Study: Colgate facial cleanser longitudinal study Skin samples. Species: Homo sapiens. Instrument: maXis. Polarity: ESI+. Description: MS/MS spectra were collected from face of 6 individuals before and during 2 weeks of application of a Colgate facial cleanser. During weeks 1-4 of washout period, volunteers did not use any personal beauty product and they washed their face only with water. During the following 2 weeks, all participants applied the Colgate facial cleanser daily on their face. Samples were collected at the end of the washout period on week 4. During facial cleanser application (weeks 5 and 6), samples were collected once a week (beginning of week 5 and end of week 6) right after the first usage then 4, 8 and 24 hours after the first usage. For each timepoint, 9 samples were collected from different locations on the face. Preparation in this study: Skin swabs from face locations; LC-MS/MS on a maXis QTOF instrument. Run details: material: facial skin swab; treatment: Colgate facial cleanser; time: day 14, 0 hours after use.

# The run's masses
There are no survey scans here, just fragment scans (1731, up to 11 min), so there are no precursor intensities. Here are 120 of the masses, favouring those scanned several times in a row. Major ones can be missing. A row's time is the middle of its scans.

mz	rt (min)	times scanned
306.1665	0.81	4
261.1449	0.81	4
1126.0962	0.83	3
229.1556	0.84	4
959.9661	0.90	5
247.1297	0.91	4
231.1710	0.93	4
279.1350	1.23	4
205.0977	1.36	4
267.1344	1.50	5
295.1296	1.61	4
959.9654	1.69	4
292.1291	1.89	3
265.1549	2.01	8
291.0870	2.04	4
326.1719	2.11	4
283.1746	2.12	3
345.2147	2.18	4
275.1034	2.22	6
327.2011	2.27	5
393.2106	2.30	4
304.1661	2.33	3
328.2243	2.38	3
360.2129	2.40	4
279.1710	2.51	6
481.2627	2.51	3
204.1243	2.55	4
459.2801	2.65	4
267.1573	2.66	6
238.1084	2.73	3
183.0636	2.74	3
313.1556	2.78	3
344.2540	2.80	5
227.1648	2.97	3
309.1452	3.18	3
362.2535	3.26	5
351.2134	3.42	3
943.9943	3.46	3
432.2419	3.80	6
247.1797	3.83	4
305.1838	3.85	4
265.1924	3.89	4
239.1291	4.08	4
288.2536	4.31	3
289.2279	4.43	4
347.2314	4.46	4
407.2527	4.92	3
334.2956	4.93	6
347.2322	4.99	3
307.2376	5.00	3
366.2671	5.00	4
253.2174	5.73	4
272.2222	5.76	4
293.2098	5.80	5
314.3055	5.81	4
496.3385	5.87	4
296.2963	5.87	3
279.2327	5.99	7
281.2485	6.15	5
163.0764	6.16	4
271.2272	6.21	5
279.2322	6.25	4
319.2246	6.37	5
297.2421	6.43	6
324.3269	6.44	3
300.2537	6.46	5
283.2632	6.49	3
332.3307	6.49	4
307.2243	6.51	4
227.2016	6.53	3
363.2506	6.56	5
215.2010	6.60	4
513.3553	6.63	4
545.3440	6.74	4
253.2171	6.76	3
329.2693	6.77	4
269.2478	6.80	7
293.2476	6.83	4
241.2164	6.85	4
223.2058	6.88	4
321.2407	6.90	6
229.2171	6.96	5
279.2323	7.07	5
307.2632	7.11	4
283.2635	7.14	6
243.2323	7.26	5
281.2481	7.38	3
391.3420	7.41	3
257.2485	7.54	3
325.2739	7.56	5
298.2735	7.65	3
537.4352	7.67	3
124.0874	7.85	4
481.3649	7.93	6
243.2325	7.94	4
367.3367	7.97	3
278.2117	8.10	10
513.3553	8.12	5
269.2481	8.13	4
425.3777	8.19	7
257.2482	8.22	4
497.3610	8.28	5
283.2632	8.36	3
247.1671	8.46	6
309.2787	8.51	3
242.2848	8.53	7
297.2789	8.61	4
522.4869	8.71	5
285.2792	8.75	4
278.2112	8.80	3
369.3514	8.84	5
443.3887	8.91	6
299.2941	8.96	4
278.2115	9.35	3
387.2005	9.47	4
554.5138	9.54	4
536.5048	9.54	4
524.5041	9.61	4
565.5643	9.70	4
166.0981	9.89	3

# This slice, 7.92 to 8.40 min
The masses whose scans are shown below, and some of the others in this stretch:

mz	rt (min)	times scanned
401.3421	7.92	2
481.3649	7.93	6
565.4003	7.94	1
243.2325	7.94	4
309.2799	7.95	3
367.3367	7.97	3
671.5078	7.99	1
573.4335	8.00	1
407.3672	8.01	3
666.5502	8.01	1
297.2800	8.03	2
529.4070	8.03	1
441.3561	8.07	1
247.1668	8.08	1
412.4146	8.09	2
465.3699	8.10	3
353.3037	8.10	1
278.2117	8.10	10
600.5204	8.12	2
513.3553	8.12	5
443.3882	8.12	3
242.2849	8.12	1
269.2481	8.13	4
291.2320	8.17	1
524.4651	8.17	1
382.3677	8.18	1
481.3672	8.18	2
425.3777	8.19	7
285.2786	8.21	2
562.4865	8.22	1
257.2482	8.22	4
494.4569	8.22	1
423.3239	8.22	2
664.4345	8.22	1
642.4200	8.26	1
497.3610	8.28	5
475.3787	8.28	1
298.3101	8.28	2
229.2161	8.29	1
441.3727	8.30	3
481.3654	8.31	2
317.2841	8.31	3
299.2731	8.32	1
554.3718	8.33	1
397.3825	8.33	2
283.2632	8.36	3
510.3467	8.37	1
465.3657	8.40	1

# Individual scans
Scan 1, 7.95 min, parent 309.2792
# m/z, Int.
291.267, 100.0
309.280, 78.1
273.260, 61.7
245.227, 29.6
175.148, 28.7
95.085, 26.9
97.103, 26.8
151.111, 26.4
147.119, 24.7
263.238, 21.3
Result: Composition C20H37O2+; not identified further.
Peak formulas, by exact mass:
- 309.280 precursor
- 291.267 C20H35O+
- 273.260 C20H33+
- 263.238 C18H31O+
- 245.227 C18H29+
- 151.111 C10H15O+
- 95.085 C7H11+

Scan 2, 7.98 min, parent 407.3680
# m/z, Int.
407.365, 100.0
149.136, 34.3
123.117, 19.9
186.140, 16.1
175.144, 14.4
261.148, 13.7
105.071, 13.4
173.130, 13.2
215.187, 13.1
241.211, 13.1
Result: Tentative composition C30H47+. A better scan would help confirm this.

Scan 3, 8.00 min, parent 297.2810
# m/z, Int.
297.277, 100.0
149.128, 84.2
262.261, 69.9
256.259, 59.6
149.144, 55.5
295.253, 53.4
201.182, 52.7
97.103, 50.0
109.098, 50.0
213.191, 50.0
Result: Composition C19H37O2+; not identified further. A better scan would help confirm this. Much of the strong signal is not assigned to this ion.

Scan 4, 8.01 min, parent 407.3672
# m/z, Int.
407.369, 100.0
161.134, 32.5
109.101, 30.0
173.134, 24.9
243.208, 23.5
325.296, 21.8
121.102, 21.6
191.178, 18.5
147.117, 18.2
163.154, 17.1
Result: Tentative composition C30H47+. A better scan would help confirm this.

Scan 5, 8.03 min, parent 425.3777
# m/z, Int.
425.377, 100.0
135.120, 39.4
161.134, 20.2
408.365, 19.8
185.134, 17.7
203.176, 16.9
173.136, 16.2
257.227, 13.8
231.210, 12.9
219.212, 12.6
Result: Tentative composition C30H49O+.

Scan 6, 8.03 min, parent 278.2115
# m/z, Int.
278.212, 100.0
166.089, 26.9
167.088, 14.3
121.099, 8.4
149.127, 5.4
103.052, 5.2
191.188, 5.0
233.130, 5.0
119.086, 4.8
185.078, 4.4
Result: Tentative composition C17H28NO2+.

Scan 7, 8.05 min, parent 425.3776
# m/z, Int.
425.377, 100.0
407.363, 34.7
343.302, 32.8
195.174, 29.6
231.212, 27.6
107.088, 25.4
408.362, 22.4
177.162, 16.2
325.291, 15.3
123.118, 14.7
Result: Tentative composition C30H49O+. A better scan would help confirm this.

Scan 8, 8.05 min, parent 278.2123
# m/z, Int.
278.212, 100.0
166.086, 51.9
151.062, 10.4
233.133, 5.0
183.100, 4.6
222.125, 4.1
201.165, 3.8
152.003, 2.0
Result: [M+H]+ of C17H27NO2; probably 2-Ethylhexyl 4-(dimethylamino)benzoate, CCCCC(CC)COC(=O)c1ccc(N(C)C)cc1 or a near isomer. Likely class: Benzene and substituted derivatives.
Peak formulas, by exact mass:
- 278.212 precursor
- 166.086 C9H12NO2+
Ranked candidates for C17H27NO2 [M+H]+:
- 0.39 2-Ethylhexyl 4-(dimethylamino)benzoate, CCCCC(CC)COC(=O)c1ccc(N(C)C)cc1
- 0.11 octyl 4-(dimethylamino)benzoate, CCCCCCCCOC(=O)c1ccc(N(C)C)cc1
- 0.50 something else

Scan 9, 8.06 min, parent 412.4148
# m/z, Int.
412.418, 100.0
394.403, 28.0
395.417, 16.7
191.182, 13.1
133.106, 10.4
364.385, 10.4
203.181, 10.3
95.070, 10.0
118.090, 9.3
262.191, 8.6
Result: Tentative composition C26H54NO2+.

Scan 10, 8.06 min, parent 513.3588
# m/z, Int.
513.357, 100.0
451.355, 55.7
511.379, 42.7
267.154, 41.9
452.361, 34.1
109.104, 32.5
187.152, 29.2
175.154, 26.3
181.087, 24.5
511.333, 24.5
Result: Tentative composition C32H49O5+. A better scan would help confirm this. Much of the strong signal is not assigned to this ion.

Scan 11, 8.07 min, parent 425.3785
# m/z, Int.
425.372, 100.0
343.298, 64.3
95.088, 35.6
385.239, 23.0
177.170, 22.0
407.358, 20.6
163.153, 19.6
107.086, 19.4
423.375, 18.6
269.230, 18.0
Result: Small ions: 107.086 C8H11+. No confident formula. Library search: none.

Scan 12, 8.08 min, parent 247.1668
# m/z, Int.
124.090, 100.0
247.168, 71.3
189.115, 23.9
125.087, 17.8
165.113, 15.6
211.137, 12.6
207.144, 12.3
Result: Composition C12H19N6+; not identified further. A better scan would help confirm this. Much of the strong signal is not assigned to this ion.

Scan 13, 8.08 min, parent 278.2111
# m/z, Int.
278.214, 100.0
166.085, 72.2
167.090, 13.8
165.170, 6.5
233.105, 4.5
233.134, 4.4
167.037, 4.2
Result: Candidate ion formulas, none certain: C17H28NO2+ 0.34. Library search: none.

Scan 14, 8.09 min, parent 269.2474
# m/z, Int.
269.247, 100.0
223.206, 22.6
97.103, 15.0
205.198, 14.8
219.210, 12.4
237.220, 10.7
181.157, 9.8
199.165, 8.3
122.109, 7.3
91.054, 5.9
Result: Ion C17H33O2+, likely [M+H]+ of C17H32O2; structure open.

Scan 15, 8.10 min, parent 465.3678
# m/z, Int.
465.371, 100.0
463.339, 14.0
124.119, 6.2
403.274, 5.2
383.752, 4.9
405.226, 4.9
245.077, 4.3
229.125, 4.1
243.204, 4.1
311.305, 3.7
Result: Composition C30H50NaO2+; not identified further. Another ion of the same compound would help confirm this.

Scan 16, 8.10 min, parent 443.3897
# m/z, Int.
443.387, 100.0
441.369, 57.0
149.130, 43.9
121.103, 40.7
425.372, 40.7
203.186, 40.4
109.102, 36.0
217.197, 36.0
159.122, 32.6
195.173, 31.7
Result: Tentative composition C30H51O2+. Much of the strong signal is not assigned to this ion.

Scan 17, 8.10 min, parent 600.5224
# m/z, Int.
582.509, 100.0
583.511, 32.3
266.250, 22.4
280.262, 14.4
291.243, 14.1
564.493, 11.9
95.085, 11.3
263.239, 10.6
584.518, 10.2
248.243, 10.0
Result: Tentative composition C35H70NO6+. A better scan would help confirm this.
Peak formulas, by exact mass:
- 582.509 C35H68NO5+
- 280.262 C18H34NO+
- 95.085 C7H11+

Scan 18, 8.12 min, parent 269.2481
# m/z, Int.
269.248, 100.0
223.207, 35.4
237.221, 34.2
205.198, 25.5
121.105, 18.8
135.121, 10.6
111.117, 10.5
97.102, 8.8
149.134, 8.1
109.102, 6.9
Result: Composition C17H33O2+; not identified further. A better scan would help confirm this.
Peak formulas, by exact mass:
- 269.248 precursor
- 237.221 C16H29O+
- 223.207 C15H27O+
- 111.117 C8H15+
- 109.102 C8H13+
- 97.102 C7H13+

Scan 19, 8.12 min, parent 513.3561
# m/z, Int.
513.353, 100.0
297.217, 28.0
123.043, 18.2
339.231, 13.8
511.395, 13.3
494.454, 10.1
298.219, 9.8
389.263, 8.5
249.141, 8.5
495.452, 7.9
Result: Tentative composition C32H49O5+. A better scan would help confirm this.

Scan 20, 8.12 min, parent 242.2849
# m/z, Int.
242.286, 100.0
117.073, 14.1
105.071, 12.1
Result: Composition C16H36N+; not identified further. A better scan would help confirm this.

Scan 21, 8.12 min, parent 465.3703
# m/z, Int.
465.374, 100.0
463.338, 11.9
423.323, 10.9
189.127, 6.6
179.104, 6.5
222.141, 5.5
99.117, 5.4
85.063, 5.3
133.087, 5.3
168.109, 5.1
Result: Neutral losses: C3H6 to 423.323. Small ions: 99.117 C7H15+. No confident formula. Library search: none.

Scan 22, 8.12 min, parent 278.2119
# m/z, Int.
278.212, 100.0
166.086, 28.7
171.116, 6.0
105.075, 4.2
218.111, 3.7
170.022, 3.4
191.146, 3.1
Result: [M+H]+ of C17H27NO2; best candidate, uncertain: 2-Ethylhexyl 4-(dimethylamino)benzoate, CCCCC(CC)COC(=O)c1ccc(N(C)C)cc1.
Peak formulas, by exact mass:
- 278.212 precursor
- 166.086 C9H12NO2+
Ranked candidates for C17H27NO2 [M+H]+:
- 0.53 2-Ethylhexyl 4-(dimethylamino)benzoate, CCCCC(CC)COC(=O)c1ccc(N(C)C)cc1
- 0.47 something else

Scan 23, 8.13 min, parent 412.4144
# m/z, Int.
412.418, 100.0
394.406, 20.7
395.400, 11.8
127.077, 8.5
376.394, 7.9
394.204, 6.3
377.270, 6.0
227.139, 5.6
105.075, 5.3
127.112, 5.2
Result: Tentative composition C26H54NO2+.

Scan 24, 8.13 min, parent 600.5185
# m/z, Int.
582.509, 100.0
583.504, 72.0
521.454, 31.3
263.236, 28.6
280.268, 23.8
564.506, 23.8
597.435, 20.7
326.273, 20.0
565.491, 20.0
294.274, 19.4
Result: Tentative composition C35H70NO6+. Much of the strong signal is not assigned to this ion.

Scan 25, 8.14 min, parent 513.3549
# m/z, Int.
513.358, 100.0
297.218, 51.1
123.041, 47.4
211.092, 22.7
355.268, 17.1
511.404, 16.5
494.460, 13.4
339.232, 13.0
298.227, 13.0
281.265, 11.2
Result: Tentative composition C30H50NaO5+.

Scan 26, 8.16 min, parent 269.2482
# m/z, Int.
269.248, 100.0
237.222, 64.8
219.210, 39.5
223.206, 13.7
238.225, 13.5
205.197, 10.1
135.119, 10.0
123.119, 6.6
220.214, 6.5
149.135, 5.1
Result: Ion C17H33O2+, likely [M+H]+ of C17H32O2; structure open. A better scan would help confirm this.
Peak formulas, by exact mass:
- 269.248 precursor
- 237.222 C16H29O+
- 223.206 C15H27O+
- 219.210 C16H27+

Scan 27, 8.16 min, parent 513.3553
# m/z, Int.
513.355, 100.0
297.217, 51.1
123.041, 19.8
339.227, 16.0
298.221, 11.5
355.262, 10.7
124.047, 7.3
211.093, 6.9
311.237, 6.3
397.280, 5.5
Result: Tentative composition C32H49O5+. A better scan would help confirm this.

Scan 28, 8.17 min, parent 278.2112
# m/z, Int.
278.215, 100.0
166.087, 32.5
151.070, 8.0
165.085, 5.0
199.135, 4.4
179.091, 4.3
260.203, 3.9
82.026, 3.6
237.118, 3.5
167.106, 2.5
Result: Candidate ion formulas, none certain: C17H28NO2+ 0.88. If right, neutral C17H27NO2, [M+H]+. Under C17H28NO2+: peaks explained: 167.106 C10H15O2+, 166.087 C9H12NO2+. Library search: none.

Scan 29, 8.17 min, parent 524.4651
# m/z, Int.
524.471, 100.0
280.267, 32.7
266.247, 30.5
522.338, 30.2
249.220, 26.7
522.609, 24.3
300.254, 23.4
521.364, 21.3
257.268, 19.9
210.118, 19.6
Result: Tentative composition C32H62NO4+. A better scan would help confirm this. Much of the strong signal is not assigned to this ion.

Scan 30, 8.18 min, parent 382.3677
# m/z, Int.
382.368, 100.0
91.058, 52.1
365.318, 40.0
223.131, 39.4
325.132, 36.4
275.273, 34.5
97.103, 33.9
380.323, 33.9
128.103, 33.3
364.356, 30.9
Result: Tentative composition C24H48NO2+. Much of the strong signal is not assigned to this ion.

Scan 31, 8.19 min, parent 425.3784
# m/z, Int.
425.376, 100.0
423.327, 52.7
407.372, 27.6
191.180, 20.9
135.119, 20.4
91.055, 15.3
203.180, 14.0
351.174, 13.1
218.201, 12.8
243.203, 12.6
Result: Tentative composition C30H49O+.

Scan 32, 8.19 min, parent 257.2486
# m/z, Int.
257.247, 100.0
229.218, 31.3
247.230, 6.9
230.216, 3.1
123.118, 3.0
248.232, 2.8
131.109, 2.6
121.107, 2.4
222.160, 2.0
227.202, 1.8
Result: Composition C16H33O2+; not identified further. A better scan would help confirm this.

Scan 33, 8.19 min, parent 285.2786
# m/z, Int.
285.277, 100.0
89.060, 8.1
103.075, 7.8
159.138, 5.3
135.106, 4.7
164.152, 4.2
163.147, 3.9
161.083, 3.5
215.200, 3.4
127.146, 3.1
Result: Ion C18H37O2+, likely [M+H]+ of C18H36O2; structure open.

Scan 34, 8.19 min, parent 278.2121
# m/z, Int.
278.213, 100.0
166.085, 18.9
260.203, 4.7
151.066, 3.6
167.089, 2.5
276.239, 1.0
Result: [M+H]+ of C17H27NO2; a weak lead is 2-Ethylhexyl 4-(dimethylamino)benzoate, CCCCC(CC)COC(=O)c1ccc(N(C)C)cc1 or something close to it. Likely class: Benzene and substituted derivatives. A better scan would help confirm this.
Peak formulas, by exact mass:
- 278.213 precursor
- 166.085 C9H12NO2+
Ranked candidates for C17H27NO2 [M+H]+:
- 0.35 2-Ethylhexyl 4-(dimethylamino)benzoate, CCCCC(CC)COC(=O)c1ccc(N(C)C)cc1
- 0.21 Terbucarb, CNC(=O)Oc1c(C(C)(C)C)cc(C)cc1C(C)(C)C
- 0.44 something else

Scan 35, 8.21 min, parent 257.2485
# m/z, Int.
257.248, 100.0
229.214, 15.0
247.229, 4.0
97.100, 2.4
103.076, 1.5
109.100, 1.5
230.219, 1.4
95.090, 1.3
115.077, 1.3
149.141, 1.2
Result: [M+H]+ of C16H32O2; a weak lead is Ethyl myristate, CCCCCCCCCCCCCC(=O)OCC or something close to it. Likely class: Fatty Acyls.
Peak formulas, by exact mass:
- 257.248 precursor
- 229.214 C14H29O2+
- 109.100 C8H13+
- 103.076 C5H11O2+
- 97.100 C7H13+

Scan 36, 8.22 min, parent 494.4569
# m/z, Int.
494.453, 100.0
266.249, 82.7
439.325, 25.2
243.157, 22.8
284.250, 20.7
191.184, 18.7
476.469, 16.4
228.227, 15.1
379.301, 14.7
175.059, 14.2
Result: Tentative composition C31H60NO3+.

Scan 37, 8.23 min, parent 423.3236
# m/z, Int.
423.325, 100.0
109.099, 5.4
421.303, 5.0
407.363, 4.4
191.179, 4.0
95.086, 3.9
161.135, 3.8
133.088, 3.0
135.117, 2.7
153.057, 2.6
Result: Tentative composition C29H43O2+. A better scan would help confirm this.

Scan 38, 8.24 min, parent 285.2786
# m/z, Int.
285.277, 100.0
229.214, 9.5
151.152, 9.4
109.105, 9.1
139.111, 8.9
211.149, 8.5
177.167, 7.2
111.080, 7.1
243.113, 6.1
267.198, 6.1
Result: Tentatively the lipid FA 14:0 ester of butanol (C18H36O2, [M+H]+).

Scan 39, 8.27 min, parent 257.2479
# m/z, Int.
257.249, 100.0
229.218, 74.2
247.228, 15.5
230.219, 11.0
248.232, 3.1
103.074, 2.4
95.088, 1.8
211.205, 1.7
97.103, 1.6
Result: [M+H]+ of C16H32O2; a weak lead is Ethyl myristate, CCCCCCCCCCCCCC(=O)OCC or something close to it. Likely class: Fatty Acyls.
Peak formulas, by exact mass:
- 257.249 precursor
- 229.218 C14H29O2+

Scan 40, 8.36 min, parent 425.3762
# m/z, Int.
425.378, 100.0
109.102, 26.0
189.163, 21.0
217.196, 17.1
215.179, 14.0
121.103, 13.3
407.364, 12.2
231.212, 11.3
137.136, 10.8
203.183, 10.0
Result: Composition C30H49O+; not identified further.
Peak formulas, by exact mass:
- 425.378 precursor
- 407.364 C30H47+
- 231.212 C17H27+
- 217.196 C16H25+
- 215.179 C16H23+
- 189.163 C14H21+
- 109.102 C8H13+

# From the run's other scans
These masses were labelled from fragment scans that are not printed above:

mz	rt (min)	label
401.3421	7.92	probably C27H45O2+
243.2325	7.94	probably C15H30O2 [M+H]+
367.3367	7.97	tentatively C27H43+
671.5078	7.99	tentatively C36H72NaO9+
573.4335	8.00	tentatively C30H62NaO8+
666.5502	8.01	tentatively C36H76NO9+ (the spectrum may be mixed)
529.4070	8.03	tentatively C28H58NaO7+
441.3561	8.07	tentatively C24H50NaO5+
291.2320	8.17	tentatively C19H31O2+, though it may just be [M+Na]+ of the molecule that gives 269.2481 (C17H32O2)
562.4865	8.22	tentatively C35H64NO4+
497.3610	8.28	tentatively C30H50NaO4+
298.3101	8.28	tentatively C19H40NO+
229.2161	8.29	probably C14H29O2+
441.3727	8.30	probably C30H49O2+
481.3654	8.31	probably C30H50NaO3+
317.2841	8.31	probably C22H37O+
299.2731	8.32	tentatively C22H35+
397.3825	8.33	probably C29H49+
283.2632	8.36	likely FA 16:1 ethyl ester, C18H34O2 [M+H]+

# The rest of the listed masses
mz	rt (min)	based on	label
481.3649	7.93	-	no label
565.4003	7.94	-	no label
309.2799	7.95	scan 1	C20H37O2+
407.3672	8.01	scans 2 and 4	tentatively C30H47+
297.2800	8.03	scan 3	probably C19H37O2+ (the spectrum may be mixed)
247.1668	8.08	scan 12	probably C12H19N6+ (the spectrum may be mixed)
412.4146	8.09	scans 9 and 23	tentatively C26H54NO2+
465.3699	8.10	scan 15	probably C30H50NaO2+
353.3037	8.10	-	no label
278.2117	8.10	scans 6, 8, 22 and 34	likely 2-Ethylhexyl 4-(dimethylamino)benzoate or an isomer, C17H27NO2 [M+H]+
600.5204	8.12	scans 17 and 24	tentatively C35H70NO6+
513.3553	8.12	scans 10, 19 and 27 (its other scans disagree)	tentatively C32H49O5+ (the spectrum may be mixed)
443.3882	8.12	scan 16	tentatively C30H51O2+ (the spectrum may be mixed)
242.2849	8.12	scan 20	probably C16H36N+
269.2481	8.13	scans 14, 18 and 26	probably C17H32O2 [M+H]+
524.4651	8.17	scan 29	tentatively C32H62NO4+ (the spectrum may be mixed)
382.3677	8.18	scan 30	tentatively C24H48NO2+ (the spectrum may be mixed)
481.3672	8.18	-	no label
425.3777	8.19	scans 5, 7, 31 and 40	tentatively C30H49O+
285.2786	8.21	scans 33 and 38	tentatively FA 14:0 ester of butanol, C18H36O2 [M+H]+
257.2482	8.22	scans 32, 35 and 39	tentatively Ethyl myristate or an isomer, C16H32O2 [M+H]+
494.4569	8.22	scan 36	tentatively C31H60NO3+
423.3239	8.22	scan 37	tentatively C29H43O2+
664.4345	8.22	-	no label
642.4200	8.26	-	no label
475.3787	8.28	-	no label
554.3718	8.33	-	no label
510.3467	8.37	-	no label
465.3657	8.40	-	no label